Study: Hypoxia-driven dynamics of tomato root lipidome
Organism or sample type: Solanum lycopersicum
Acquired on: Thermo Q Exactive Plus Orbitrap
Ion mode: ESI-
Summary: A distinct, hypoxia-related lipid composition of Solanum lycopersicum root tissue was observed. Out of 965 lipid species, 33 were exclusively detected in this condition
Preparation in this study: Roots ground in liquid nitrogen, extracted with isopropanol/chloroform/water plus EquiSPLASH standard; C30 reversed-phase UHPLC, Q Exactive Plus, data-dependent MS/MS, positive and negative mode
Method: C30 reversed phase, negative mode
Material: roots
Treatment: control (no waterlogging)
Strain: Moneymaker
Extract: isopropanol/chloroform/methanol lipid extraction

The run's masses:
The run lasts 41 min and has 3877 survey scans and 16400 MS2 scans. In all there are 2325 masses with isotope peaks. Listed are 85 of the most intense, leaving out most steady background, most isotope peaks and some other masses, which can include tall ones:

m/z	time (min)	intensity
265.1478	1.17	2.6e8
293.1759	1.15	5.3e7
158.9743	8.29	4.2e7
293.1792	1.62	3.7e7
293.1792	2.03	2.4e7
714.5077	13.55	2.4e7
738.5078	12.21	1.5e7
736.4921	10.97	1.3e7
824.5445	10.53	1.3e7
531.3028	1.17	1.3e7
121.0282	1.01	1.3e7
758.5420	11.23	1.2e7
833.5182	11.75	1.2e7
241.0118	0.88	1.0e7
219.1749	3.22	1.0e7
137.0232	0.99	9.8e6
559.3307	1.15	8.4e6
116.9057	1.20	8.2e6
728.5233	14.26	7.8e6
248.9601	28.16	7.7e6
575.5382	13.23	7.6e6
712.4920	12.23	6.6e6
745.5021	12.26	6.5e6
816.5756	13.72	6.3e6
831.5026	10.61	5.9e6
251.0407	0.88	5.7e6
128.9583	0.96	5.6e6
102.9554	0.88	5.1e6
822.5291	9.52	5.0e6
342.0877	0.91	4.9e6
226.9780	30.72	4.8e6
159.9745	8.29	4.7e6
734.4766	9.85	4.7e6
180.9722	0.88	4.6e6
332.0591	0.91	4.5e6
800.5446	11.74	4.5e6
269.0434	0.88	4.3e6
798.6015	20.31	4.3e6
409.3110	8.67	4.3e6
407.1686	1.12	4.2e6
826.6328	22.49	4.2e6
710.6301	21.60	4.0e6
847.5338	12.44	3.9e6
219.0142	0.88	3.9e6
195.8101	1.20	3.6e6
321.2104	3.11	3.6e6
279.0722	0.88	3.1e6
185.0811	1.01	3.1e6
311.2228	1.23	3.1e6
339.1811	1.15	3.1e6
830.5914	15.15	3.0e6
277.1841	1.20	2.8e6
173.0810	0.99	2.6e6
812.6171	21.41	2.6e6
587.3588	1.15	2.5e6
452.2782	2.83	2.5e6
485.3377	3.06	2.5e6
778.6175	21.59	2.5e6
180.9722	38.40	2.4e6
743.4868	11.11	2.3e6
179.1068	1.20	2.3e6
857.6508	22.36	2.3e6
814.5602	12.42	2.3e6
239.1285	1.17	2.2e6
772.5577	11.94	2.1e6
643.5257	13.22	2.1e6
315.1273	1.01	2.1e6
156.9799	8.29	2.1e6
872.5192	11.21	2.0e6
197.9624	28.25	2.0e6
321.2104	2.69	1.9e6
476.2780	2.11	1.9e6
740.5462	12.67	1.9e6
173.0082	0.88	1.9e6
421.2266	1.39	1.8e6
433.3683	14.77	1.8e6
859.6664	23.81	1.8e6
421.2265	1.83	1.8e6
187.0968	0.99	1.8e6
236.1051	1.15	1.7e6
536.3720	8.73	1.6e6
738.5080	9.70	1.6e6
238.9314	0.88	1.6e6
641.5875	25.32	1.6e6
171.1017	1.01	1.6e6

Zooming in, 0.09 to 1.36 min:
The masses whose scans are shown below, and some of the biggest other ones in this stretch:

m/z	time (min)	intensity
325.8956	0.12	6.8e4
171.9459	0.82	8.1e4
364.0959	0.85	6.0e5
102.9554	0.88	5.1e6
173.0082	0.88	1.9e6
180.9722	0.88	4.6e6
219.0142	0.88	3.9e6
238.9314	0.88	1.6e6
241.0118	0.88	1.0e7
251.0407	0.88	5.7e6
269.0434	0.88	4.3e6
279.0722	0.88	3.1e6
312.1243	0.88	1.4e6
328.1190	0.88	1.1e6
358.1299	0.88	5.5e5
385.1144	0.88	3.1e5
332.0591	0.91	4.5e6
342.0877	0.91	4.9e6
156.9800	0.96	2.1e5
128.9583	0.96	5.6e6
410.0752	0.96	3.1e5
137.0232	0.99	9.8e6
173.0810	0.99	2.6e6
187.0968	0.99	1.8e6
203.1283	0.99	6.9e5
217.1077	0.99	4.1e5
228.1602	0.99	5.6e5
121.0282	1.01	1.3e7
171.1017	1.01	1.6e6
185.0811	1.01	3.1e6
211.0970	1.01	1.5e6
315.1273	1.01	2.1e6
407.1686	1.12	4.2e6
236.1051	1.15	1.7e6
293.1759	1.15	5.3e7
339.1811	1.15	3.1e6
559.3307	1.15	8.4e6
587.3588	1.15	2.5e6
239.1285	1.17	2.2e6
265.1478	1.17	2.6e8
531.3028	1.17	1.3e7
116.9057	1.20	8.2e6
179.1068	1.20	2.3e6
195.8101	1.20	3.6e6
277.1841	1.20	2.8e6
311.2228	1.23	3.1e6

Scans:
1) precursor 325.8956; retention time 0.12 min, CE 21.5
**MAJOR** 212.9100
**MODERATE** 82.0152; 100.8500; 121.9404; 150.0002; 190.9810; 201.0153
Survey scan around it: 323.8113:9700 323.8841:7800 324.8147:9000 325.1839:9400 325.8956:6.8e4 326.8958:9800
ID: Likely inorganic or metal-containing ion. Confidence 0.65.

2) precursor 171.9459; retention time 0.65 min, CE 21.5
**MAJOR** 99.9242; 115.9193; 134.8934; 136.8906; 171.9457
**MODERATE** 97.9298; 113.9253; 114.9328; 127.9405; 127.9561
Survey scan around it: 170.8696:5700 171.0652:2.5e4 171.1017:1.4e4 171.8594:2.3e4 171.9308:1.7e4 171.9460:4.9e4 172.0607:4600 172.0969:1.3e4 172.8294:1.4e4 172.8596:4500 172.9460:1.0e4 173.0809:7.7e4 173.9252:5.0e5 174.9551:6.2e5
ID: Likely inorganic or metal-containing ion. Confidence 0.80. The spectrum may be mixed.

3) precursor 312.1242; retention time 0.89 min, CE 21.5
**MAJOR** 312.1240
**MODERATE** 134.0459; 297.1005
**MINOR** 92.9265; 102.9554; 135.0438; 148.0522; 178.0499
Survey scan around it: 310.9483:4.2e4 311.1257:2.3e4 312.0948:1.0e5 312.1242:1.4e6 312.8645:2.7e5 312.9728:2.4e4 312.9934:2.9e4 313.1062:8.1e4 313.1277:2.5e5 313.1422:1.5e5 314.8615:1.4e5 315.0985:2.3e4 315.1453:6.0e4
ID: Likely feruloyltyramine, COc1cc(C=CC(=O)NCCc2ccc(O)cc2)ccc1O or a close isomer (C18H19NO4, [M-H]-). Confidence 0.83.
Assigned peaks: 134.0459: C4H8NO4- | 178.0499: C9H8NO3- | 297.1005: C17H15NO4-• | 312.1240: precursor
Candidates for C18H19NO4 [M-H]-, with the chance of each: feruloyltyramine, COc1cc(C=CC(=O)NCCc2ccc(O)cc2)ccc1O: 0.49 | COc1ccc(C=CC(=O)NCCc2ccc(O)cc2)cc1O: 0.05 | N-Caffeoyl O-methyltyramine, COc1ccc(CCNC(=O)C=Cc2ccc(O)c(O)c2)cc1: 0.04 | not listed: 0.42

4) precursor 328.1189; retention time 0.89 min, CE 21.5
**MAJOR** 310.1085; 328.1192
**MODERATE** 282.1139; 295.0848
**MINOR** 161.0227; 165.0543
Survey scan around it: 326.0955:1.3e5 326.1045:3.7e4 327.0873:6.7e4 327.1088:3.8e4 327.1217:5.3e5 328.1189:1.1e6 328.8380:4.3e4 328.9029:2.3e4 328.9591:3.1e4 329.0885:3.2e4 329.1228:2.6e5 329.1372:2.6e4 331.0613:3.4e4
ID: [M-H]- of N-trans-Feruloyloctopamine (C18H19NO5); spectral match. c1(O)ccc(C(O)CNC(=O)C=Cc2ccc(O)c(OC)c2)cc1.
Assigned peaks: 310.1085: C18H16NO4- | 328.1192: precursor

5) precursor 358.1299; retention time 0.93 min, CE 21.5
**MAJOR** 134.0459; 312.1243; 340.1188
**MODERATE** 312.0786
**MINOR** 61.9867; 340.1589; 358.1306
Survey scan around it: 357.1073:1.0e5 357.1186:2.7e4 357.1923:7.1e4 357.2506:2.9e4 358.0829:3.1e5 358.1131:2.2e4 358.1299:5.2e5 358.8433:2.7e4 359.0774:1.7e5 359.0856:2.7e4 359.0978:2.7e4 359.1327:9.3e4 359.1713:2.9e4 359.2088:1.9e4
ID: Appears at about the same time as scan 3, and the two masses fit one molecule, C18H19NO4, as [M-H]- there and [M+HCOO]- here. So this ion is probably C19H20NO6-.
Assigned peaks: 134.0459: C4H8NO4- | 312.1243: C18H18NO4- | 340.1188: C19H18NO5- | 358.1306: precursor

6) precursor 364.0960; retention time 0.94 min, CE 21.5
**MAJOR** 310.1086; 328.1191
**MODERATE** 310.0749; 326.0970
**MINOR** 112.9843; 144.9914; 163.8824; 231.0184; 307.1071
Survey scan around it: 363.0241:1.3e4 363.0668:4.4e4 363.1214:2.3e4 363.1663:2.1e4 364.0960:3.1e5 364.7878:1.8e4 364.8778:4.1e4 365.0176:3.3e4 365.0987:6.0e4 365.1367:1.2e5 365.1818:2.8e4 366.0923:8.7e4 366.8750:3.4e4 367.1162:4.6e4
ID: Comes out with scan 4, and the two masses fit one molecule, C18H19NO5, as [M-H]- there and [M+Cl]- here. That would make the ion C18H19ClNO5-.
Assigned peaks: 310.1086: C18H16NO4- | 328.1191: C18H18NO5-

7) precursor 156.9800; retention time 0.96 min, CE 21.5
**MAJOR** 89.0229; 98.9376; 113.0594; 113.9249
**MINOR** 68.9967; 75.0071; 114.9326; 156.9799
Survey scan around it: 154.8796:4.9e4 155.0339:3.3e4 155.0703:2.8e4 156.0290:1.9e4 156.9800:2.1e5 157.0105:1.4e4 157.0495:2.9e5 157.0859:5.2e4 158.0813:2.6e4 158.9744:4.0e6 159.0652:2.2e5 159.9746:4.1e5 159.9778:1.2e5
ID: Likely inorganic or metal-containing ion. A better scan would help confirm this. Confidence 0.78. The spectrum may be mixed.

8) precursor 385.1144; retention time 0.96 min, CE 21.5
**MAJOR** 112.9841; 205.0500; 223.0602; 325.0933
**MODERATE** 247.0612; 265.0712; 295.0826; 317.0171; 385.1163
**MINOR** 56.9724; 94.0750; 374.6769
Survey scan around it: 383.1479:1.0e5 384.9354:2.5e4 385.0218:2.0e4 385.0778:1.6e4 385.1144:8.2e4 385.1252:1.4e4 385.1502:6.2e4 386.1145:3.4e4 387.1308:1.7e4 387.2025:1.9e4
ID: Ion formula C17H21O10-; adduct and structure open. Confidence 1.00. Class: Cinnamic acids and derivatives.
Assigned peaks: 205.0500: C11H9O4- | 223.0602: C11H11O5- | 247.0612: C13H11O5- | 265.0712: C13H13O6- | 295.0826: C14H15O7- | 325.0933: C15H17O8- | 385.1163: precursor

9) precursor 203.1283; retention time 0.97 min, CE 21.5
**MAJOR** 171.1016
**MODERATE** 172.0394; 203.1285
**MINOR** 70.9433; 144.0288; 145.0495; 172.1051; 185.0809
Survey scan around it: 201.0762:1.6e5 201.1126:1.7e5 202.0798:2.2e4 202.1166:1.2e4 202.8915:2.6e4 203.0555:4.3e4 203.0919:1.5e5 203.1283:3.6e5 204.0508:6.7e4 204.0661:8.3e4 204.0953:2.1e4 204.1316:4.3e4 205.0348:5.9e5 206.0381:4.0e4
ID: Likely formula C10H20O4 ([M-H]-, ion C10H19O4-). Confidence 0.85.
Assigned peaks: 171.1016: C9H15O3- | 203.1285: precursor

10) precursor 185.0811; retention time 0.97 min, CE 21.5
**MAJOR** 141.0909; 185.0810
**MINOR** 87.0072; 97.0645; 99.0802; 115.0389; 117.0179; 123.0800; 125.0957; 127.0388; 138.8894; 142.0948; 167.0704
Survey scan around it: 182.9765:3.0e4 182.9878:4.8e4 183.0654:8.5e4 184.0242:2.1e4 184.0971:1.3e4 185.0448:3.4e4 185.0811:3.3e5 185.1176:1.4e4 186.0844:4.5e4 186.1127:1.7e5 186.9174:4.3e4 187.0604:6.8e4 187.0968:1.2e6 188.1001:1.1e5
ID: Likely formula C9H14O4 ([M-H]-, ion C9H13O4-).

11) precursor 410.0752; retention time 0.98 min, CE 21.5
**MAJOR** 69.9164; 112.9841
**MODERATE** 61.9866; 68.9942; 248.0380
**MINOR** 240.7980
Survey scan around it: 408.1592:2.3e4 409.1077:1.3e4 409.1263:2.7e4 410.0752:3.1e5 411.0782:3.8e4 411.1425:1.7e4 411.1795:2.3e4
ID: Ion formula probably C13H17N5NaO7S-. This ion alone may not settle the call.

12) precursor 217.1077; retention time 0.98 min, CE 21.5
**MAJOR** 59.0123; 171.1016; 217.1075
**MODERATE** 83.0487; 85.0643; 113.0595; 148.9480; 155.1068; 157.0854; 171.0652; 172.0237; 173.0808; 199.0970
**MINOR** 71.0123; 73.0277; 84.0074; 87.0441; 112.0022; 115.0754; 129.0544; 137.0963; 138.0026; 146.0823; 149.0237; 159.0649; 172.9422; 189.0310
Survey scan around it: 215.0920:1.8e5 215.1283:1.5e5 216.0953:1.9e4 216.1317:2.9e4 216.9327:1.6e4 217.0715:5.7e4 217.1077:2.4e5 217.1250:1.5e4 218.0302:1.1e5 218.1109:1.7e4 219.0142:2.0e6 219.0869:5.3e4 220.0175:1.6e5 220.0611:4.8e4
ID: Ion formula C10H17O5-; adduct and structure open. A better scan would help confirm this. Confidence 0.94.
Assigned peaks: 87.0441: C4H7O2- | 115.0754: C6H11O2- | 137.0963: C9H13O- | 155.1068: C9H15O2- | 171.0652: C8H11O4- | 171.1016: C9H15O3- | 173.0808: C8H13O4- | 199.0970: C10H15O4- | 217.1075: precursor

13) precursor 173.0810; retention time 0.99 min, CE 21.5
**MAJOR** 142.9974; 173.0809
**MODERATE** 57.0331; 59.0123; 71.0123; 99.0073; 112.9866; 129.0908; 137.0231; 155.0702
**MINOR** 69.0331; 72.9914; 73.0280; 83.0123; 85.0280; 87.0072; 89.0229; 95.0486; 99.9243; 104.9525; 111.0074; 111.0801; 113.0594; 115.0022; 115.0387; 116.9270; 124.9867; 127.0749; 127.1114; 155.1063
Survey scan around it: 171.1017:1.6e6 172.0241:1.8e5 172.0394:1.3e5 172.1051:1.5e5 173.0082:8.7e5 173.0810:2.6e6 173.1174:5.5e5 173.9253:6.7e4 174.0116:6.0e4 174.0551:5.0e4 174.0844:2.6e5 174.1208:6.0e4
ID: Likely inorganic or metal-containing ion. A better scan would help confirm this. Confidence 0.78.

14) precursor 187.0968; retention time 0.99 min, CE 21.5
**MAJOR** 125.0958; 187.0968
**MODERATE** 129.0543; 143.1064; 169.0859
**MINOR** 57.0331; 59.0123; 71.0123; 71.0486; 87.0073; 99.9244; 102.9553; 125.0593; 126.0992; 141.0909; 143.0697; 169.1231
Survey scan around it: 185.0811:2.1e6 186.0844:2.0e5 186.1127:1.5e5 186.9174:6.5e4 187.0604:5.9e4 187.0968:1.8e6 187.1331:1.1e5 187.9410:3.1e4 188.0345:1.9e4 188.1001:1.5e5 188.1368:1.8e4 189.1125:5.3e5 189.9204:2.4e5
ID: Likely formula C9H16O4 ([M-H]-, ion C9H15O4-).

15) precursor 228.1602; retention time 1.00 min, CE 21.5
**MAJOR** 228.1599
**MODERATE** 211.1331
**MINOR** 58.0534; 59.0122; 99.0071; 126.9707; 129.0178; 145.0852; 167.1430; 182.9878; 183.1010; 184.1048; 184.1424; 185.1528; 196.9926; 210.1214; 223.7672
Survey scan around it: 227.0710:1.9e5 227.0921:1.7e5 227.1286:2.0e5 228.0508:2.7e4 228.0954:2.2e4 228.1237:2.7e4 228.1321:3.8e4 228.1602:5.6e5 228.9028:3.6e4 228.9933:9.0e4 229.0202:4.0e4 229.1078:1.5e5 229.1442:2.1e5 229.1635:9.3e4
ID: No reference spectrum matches. Candidate ion formulas, none certain: C12H22NO3-, score 0.70. Top candidate: [M-H]- of C12H23NO3. Under C12H22NO3-: fragment formulas: 211.1331 C12H19O3-, 167.1430 C11H19O-. Losses from the precursor: NH3 to 211.1331, C2H7N to 183.1010.

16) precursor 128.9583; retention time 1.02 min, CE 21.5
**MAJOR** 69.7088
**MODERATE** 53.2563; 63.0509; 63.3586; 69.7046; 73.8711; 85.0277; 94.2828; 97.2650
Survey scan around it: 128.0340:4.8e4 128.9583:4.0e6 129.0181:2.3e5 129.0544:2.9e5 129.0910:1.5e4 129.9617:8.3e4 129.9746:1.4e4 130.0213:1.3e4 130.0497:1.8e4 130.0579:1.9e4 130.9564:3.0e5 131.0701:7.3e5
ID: Likely inorganic or metal-containing ion. A better scan would help confirm this. Confidence 0.78.

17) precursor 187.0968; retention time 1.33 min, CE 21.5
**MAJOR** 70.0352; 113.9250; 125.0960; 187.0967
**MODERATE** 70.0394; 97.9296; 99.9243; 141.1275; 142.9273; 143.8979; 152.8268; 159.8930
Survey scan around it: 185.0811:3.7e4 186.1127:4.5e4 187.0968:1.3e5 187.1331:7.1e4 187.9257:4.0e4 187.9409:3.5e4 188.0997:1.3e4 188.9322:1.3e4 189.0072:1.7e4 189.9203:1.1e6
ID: Ion formula probably C9H15O4-. A better scan would help confirm this.

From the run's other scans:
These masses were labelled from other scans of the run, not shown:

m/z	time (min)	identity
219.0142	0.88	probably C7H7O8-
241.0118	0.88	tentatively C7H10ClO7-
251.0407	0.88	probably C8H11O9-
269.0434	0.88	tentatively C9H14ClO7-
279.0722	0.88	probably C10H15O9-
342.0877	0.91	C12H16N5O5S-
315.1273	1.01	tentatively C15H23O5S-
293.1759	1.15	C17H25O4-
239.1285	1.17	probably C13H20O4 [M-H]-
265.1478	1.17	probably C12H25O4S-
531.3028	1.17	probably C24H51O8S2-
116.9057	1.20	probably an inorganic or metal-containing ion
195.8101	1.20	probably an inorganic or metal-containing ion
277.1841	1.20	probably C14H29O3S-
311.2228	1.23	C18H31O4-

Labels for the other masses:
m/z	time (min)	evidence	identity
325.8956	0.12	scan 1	probably an inorganic or metal-containing ion
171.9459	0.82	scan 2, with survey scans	probably an isotope peak of 170.9433
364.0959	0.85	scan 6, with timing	probably [M+Cl]- of the molecule that gives 328.1190 (putatively N-trans-Feruloyloctopamine)
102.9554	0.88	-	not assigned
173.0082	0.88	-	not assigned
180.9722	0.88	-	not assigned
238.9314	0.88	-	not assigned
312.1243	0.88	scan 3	likely feruloyltyramine or an isomer, C18H19NO4 [M-H]-
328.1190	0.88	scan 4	putatively N-trans-Feruloyloctopamine, C18H19NO5 [M-H]-
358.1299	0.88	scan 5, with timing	probably [M+HCOO]- of the molecule that gives 312.1243 (likely feruloyltyramine or an isomer)
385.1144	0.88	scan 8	C17H21O10-
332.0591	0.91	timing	probably [M+Cl]- of the molecule that gives 342.0877 (C11H15N5O3S)
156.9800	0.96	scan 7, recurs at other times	probably an inorganic or metal-containing ion (perhaps background, or a peak's tail)
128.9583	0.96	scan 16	probably an inorganic or metal-containing ion
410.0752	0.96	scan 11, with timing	probably [M+HCOO+HCOONa]- of the molecule that gives 342.0877 (C11H15N5O3S)
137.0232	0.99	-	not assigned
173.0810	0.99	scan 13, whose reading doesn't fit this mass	not assigned
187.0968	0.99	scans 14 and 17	probably C9H16O4 [M-H]-
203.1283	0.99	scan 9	probably C10H20O4 [M-H]-
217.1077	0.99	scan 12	probably C10H17O5-
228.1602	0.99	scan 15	not assigned
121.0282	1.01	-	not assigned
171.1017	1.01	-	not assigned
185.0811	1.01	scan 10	probably C9H14O4 [M-H]-
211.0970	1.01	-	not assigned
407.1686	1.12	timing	probably [M+CF3COO]- of the molecule that gives 293.1759 (C17H26O4)
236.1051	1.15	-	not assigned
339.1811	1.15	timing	probably [M+HCOO]- of the molecule that gives 293.1759 (C17H26O4)
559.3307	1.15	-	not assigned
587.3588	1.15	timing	probably [2M-H]- of the molecule that gives 293.1759 (C17H26O4)
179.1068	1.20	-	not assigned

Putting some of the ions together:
- At 0.88 min, 2 masses probably come from one molecule, likely feruloyltyramine or an isomer (C18H19NO4): 312.1243 [M-H]- and 358.1299 [M+HCOO]-.
- At 0.88 min, 2 masses probably come from one molecule, putatively N-trans-Feruloyloctopamine (C18H19NO5): 328.1190 [M-H]- and 364.0959 [M+Cl]-.
- At 0.91 min, 3 masses probably come from one molecule, C11H15N5O3S: 342.0877 [M+HCOO]-, 332.0591 [M+Cl]- and 410.0752 [M+HCOO+HCOONa]-.
- At 1.15 min, 4 masses probably come from one molecule, C17H26O4: 293.1759 [M-H]-, 339.1811 [M+HCOO]-, 407.1686 [M+CF3COO]- and 587.3588 [2M-H]-.